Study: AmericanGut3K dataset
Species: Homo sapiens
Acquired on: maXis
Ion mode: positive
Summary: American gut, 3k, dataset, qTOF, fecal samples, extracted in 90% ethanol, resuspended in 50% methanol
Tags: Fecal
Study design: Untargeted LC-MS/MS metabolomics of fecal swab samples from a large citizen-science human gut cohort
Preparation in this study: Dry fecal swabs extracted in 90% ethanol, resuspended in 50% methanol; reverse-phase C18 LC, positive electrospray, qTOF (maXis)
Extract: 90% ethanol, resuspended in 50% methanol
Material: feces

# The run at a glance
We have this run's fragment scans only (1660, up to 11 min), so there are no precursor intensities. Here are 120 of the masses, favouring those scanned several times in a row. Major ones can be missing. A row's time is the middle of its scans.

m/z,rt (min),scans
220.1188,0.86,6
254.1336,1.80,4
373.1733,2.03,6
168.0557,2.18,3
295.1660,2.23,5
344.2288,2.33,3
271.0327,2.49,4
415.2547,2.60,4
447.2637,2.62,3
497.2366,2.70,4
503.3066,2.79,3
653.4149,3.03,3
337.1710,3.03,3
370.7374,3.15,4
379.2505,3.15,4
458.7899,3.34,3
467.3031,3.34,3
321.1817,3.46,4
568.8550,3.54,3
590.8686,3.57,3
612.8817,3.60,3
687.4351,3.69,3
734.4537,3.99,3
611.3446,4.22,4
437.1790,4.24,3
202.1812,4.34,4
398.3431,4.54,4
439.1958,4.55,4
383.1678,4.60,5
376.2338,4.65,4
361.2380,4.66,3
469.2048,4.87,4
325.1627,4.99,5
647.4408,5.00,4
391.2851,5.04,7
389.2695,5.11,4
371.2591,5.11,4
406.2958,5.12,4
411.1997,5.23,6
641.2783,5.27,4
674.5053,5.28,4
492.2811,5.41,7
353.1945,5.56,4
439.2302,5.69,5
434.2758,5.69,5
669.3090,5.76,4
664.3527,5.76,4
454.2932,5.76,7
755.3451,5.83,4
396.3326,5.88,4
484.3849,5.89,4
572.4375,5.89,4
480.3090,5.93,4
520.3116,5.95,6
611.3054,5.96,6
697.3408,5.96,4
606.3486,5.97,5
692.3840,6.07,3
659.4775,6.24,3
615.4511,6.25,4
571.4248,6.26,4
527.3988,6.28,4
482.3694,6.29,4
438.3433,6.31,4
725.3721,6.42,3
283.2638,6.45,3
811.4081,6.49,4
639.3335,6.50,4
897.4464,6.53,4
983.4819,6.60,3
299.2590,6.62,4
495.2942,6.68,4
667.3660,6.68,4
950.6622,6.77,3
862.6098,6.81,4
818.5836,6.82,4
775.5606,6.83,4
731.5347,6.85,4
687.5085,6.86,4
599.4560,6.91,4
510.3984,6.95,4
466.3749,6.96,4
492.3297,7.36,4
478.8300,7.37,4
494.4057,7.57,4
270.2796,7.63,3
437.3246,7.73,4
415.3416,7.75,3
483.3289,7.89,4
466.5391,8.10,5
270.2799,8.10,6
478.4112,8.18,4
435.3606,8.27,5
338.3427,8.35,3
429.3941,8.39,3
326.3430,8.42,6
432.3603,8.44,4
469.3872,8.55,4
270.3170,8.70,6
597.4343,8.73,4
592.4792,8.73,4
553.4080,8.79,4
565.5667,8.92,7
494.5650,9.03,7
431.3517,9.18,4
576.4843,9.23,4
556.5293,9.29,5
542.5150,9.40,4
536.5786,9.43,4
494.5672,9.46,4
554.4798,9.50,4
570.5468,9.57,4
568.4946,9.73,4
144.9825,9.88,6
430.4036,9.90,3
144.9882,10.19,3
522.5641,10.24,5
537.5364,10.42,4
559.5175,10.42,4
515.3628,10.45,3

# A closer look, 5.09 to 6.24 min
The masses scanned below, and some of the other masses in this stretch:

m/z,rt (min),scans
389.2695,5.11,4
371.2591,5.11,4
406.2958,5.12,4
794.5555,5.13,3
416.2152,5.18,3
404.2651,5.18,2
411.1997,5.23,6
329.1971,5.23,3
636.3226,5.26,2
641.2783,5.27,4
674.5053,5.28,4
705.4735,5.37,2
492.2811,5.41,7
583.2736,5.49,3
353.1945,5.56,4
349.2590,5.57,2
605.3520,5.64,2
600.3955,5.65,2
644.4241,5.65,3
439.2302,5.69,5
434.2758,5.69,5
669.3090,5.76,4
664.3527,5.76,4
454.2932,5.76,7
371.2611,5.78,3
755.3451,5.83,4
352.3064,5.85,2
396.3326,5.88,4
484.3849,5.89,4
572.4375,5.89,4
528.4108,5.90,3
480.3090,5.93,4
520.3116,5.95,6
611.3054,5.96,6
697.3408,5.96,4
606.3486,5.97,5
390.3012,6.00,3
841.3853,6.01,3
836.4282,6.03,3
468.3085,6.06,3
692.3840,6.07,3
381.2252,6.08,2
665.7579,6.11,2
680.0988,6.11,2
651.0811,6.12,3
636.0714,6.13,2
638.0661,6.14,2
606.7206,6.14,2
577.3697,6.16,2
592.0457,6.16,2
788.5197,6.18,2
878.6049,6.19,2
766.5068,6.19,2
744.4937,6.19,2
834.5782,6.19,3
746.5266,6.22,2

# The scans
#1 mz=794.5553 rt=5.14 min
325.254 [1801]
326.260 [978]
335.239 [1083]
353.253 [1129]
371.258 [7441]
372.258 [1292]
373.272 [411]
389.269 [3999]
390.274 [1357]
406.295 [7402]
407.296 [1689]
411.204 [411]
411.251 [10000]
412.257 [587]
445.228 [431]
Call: The ion is C48H76NO8+. Another ion of the same compound would help confirm this.
Fragment ions:
- 353.253 C17H37O7+
- 371.258 C24H35O3+
- 373.272 C24H37O3+
- 389.269 C24H37O4+
- 406.295 C24H40NO4+
- 411.251 C26H35O4+

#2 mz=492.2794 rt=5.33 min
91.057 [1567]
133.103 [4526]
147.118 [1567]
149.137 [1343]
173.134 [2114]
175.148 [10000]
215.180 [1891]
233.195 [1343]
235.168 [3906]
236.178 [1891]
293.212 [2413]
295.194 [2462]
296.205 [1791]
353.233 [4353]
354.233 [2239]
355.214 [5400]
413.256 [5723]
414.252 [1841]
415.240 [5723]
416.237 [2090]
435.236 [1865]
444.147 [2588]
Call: The ion is C23H42NO10+.
Fragment ions:
- 175.148 C13H19+
- 215.180 C16H23+
- 235.168 C15H23O2+
- 236.178 C15H24O2+•
- 293.212 C18H29O3+
- 296.205 C13H30NO6+
- 353.233 C20H33O5+
- 355.214 C22H29NO3+•
- 416.237 C21H36O8+•

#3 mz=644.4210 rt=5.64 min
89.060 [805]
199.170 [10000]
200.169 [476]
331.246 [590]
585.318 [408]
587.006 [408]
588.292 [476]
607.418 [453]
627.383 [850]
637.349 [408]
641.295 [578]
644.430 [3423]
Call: The ion is C30H62NO13+.
Fragment ions:
- 89.060 C4H9O2+
- 199.170 C12H23O2+
- 331.246 C18H35O5+
Ranked candidates for C30H58O13 [M+NH4]+:
- CCCCCCCCCC(=O)OCCOCCOCCOCCOCCOCCOCCOCCOCCOCC(=O)O (0.14)
- not listed (0.86)

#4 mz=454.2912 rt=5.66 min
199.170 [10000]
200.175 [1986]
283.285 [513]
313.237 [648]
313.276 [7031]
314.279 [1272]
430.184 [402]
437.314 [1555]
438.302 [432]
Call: LPE 16:0, C21H44NO7P, [M+H]+; lysophosphatidylethanolamine by its class-specific fragments.
Fragment ions:
- 199.170 C12H23O2+
- 313.237 C18H33O4+

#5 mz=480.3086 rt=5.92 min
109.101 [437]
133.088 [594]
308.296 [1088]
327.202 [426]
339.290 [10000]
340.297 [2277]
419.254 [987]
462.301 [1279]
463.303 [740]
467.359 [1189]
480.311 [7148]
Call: Lipid: LPE 18:1 (C23H46NO7P, [M+H]+).
Fragment ions:
- 109.101 C8H13+
- 308.296 C20H38NO+
- 339.290 C21H39O3+
- 419.254 C21H40O6P+ loss of C2H7NO
- 480.311 C23H47NO7P+ (precursor)

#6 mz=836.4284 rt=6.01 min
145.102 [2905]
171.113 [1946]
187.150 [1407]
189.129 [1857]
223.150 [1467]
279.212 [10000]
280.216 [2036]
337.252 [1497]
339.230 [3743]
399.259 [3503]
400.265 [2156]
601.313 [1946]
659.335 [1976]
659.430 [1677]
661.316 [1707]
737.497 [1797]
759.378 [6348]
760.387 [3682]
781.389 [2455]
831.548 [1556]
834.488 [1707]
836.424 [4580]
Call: Tentative composition C39H66NO18+. Another ion of the same compound would help confirm this.

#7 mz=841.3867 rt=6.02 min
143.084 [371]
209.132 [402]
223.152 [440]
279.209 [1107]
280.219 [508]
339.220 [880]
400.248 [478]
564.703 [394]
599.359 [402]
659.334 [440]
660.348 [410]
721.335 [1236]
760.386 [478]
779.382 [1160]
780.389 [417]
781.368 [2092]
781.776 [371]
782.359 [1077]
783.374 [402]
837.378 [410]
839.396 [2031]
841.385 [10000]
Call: Tentative composition C41H54N8NaO10+. A better scan would help confirm this.
Fragment ions:
- 143.084 C11H11+
- 209.132 C16H17+
- 280.219 C21H28+•
- 339.220 C12H28N8NaO2+
- 779.382 C40H52N8NaO7+ loss of CH2O3
- 782.359 C40H51N6NaO9+•
- 841.385 C41H54N8NaO10+ (precursor)

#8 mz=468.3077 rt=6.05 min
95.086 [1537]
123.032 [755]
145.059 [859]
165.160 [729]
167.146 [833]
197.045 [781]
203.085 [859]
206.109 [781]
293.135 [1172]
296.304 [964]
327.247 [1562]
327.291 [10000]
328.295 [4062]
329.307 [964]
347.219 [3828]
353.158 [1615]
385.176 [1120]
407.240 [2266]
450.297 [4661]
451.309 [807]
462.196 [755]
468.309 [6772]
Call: Level 3: LPE 17:0 | C22H46NO7P | [M+H]+.
Fragment ions:
- 95.086 C7H11+
- 450.297 C22H45NO6P+ loss of H2O
- 468.309 C22H47NO7P+ (precursor)

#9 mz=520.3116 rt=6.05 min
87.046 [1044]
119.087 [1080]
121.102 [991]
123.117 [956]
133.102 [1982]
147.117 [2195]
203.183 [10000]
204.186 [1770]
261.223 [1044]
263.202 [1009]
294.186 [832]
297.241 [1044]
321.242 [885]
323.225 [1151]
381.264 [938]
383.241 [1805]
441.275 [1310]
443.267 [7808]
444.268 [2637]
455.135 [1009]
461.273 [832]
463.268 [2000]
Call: The ion is C25H46NO10+. A better scan would help confirm this.

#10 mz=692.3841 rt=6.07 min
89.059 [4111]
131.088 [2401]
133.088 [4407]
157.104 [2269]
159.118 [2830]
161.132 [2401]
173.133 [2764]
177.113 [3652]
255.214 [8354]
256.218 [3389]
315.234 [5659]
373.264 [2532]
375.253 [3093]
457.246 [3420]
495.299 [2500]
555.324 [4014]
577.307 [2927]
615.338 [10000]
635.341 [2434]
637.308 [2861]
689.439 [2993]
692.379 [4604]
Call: Tentative composition C33H58NO14+. A better scan would help confirm this.

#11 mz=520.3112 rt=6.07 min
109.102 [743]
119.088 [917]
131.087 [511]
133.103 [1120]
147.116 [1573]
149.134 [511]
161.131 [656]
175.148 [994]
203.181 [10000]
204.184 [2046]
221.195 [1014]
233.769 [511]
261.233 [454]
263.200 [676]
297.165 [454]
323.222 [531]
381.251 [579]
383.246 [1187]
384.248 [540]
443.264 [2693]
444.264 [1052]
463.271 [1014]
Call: The ion is C25H46NO10+. A better scan would help confirm this.

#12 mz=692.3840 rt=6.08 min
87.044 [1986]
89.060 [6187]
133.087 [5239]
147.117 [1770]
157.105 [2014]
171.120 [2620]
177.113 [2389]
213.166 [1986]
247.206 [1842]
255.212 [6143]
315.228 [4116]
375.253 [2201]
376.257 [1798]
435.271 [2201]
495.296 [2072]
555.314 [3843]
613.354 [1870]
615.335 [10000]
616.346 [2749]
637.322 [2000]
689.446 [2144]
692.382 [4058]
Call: Tentative composition C33H58NO14+.
Fragment ions:
- 87.044 C4H7O2+
- 89.060 C4H9O2+
- 147.117 C11H15+
- 177.113 C8H17O4+
- 247.206 C17H27O+
- 375.253 C23H35O4+
- 435.271 C25H39O6+
- 555.314 C29H47O10+
- 613.354 C32H53O11+ loss of CH5NO3
- 615.335 C31H51O12+ loss of C2H7NO2
- 616.346 C31H52O12+•
- 692.382 C33H58NO14+ (precursor)

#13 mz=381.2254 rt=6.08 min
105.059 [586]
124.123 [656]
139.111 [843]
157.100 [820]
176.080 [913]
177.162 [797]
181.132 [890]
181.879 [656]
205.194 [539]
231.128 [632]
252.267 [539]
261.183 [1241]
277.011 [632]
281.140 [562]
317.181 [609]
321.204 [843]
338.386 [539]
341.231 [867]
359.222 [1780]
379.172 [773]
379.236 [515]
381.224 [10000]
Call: Tentative composition C19H34NaO6+. A better scan would help confirm this.

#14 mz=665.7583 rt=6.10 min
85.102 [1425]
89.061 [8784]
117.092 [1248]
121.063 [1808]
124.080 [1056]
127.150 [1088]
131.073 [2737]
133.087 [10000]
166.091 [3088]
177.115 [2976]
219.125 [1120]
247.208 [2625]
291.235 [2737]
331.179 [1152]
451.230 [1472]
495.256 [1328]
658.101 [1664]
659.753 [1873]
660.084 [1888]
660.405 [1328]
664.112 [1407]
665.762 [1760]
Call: Low-mass fragments fit 117.092 C6H13O2+, 89.061 C4H9O2+, 85.102 C6H13+. Often a marker: 89.061 (polyethylene glycol unit); isomers are possible. No formula scored well. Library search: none.

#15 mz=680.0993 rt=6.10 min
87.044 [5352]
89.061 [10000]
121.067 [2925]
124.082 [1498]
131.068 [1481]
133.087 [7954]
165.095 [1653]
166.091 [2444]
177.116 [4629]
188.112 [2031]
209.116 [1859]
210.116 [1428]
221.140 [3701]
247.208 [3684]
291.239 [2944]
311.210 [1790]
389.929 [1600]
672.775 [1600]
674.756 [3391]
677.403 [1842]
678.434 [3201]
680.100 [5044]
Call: Low-mass fragments fit 87.044 C4H7O2+. No formula scored well. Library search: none.

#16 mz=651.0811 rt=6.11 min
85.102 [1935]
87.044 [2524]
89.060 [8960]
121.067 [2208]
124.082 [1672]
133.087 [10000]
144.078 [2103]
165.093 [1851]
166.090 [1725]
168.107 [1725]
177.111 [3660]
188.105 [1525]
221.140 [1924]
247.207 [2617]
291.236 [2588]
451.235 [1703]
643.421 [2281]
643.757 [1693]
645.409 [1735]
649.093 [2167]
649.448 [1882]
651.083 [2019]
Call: Low-mass fragments fit 89.060 C4H9O2+, 87.044 C4H7O2+, 85.102 C6H13+. Often a marker: 89.060 (polyethylene glycol unit); isomers are possible. No formula scored well. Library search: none.

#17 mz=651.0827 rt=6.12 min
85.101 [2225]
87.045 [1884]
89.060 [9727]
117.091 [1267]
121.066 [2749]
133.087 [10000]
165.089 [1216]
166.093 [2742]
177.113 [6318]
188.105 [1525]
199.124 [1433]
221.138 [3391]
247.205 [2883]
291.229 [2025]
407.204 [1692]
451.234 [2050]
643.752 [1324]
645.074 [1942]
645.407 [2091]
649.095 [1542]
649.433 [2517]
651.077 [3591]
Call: Low-mass fragments fit 89.060 C4H9O2+, 87.045 C4H7O2+, 85.101 C6H13+. Often a marker: 89.060 (polyethylene glycol unit); isomers are possible. No formula scored well. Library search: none.

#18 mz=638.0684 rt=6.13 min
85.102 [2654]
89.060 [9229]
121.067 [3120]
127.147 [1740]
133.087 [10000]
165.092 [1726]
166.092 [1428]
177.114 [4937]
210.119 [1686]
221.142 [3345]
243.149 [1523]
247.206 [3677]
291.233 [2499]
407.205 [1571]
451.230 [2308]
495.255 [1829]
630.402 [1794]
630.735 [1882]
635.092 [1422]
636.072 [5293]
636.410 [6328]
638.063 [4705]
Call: Low-mass fragments fit 127.147 C9H19+, 89.060 C4H9O2+, 85.102 C6H13+. Often a marker: 89.060 (polyethylene glycol unit); isomers are possible. No formula scored well. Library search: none.

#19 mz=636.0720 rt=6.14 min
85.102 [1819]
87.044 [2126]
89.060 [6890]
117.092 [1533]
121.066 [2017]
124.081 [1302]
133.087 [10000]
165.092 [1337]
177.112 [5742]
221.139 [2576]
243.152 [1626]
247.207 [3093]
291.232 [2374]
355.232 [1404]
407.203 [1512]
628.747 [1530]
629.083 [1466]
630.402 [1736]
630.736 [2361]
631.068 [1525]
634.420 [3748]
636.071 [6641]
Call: Low-mass fragments fit 89.060 C4H9O2+, 87.044 C4H7O2+, 85.102 C6H13+. Often a marker: 89.060 (polyethylene glycol unit); isomers are possible. No formula scored well. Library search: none.

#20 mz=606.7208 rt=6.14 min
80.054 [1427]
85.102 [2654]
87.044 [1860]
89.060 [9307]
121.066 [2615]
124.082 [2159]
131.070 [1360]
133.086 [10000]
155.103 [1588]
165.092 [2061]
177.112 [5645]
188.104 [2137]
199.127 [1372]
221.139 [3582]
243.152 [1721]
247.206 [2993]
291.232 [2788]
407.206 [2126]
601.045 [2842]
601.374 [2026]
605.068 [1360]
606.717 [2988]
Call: Low-mass fragments fit 165.092 C10H13O2+, 131.070 C6H11O3+, 89.060 C4H9O2+, 87.044 C4H7O2+, 85.102 C6H13+. Often a marker: 89.060 (polyethylene glycol unit); isomers are possible. No formula scored well. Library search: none.

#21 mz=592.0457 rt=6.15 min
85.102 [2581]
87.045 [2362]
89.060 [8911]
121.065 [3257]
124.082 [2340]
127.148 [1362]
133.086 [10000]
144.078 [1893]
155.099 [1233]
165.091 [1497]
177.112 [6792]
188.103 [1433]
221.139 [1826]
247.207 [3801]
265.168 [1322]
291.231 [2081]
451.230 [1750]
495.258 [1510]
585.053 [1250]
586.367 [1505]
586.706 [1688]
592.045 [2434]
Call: Low-mass fragments fit 127.148 C9H19+, 121.065 C8H9O+, 89.060 C4H9O2+, 87.045 C4H7O2+. Often a marker: 89.060 (polyethylene glycol unit); isomers are possible. No formula scored well. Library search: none.

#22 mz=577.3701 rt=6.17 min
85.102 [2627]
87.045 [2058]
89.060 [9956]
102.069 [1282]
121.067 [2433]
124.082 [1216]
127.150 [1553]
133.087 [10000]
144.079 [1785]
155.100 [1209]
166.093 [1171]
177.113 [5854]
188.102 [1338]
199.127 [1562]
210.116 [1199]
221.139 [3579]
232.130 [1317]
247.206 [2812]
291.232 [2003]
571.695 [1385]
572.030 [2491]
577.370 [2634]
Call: Low-mass fragments fit 89.060 C4H9O2+, 87.045 C4H7O2+, 85.102 C6H13+. Often a marker: 89.060 (polyethylene glycol unit); isomers are possible. No formula scored well. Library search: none.

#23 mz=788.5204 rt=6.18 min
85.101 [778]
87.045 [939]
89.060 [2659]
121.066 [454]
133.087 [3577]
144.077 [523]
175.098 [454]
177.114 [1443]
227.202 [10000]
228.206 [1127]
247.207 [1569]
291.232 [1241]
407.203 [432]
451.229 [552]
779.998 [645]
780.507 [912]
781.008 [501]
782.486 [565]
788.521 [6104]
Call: Low-mass fragments fit 89.060 C4H9O2+, 87.045 C4H7O2+, 85.101 C6H13+. Often a marker: 89.060 (polyethylene glycol unit); isomers are possible. No formula scored well. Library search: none.

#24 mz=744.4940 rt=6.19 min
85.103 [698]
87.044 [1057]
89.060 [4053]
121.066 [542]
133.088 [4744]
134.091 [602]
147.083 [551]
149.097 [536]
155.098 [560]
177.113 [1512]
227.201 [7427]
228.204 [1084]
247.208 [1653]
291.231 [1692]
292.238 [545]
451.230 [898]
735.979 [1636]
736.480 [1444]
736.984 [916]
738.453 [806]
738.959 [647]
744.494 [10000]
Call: Low-mass fragments fit 89.060 C4H9O2+, 87.044 C4H7O2+. Often a marker: 89.060 (polyethylene glycol unit); isomers are possible. No formula scored well. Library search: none.

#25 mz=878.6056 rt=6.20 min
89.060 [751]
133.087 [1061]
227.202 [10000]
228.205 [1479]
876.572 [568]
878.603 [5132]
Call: Tentative composition C42H88NO17+. Another ion of the same compound would help confirm this.

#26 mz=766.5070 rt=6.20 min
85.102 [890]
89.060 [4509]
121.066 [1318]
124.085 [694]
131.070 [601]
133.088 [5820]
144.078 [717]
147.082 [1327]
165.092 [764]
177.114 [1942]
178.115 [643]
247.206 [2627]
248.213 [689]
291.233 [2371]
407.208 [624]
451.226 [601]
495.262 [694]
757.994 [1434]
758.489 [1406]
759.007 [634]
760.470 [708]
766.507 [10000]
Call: Low-mass fragments fit 89.060 C4H9O2+. Often a marker: 89.060 (polyethylene glycol unit); isomers are possible. No formula scored well. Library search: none.

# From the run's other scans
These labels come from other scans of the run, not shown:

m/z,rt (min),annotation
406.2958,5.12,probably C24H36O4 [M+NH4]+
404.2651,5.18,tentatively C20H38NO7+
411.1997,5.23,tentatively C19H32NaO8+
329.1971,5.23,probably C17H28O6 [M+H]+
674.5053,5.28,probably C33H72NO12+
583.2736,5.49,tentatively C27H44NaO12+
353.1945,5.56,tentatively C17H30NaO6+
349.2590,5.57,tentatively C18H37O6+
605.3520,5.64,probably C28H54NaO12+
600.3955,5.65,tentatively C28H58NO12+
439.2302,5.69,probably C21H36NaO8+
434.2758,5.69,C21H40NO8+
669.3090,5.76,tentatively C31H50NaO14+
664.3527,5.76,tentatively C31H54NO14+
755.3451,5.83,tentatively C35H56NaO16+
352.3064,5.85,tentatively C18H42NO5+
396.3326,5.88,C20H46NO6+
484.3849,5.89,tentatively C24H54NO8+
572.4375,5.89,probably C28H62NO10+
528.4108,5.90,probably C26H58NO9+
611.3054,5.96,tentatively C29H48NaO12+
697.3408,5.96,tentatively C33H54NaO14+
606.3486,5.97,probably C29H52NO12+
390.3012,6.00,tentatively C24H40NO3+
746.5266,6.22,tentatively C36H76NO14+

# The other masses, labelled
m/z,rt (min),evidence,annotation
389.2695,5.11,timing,probably [M+H]+ of the molecule that gives 406.2958 (C24H36O4)
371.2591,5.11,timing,probably [M+H-H2O]+ of the molecule that gives 406.2958 (C24H36O4)
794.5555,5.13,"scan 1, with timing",probably [2M+NH4]+ of the molecule that gives 406.2958 (C24H36O4)
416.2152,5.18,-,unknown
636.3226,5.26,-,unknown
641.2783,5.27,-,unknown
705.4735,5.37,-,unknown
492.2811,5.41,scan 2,C23H42NO10+
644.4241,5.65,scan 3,C30H62NO13+
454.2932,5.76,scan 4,"LPE 16:0, C21H44NO7P [M+H]+"
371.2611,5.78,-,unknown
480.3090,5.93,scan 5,"LPE 18:1, C23H46NO7P [M+H]+"
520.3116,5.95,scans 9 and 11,probably C25H46NO10+
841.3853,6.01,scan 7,tentatively C41H54N8NaO10+
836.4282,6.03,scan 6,tentatively C39H66NO18+
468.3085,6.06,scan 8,"LPE 17:0, C22H46NO7P [M+H]+"
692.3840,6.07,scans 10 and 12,tentatively C33H58NO14+
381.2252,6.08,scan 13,tentatively C19H34NaO6+
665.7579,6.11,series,"likely an ethoxylated polymer, one of a series 44.026 Da apart in neutral mass"
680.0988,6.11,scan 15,unknown
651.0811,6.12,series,"likely an ethoxylated polymer, one of a series 44.026 Da apart in neutral mass"
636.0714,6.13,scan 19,unknown
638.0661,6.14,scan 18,unknown
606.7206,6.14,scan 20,unknown
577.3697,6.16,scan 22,unknown
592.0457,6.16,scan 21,unknown
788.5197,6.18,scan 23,unknown
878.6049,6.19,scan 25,tentatively C42H88NO17+
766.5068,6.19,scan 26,unknown
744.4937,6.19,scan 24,unknown
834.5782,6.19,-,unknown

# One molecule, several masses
- At 5.12 min, 4 masses probably come from one molecule, C24H36O4: 406.2958 [M+NH4]+, 389.2695 [M+H]+, 371.2591 [M+H-H2O]+ and 794.5555 [2M+NH4]+.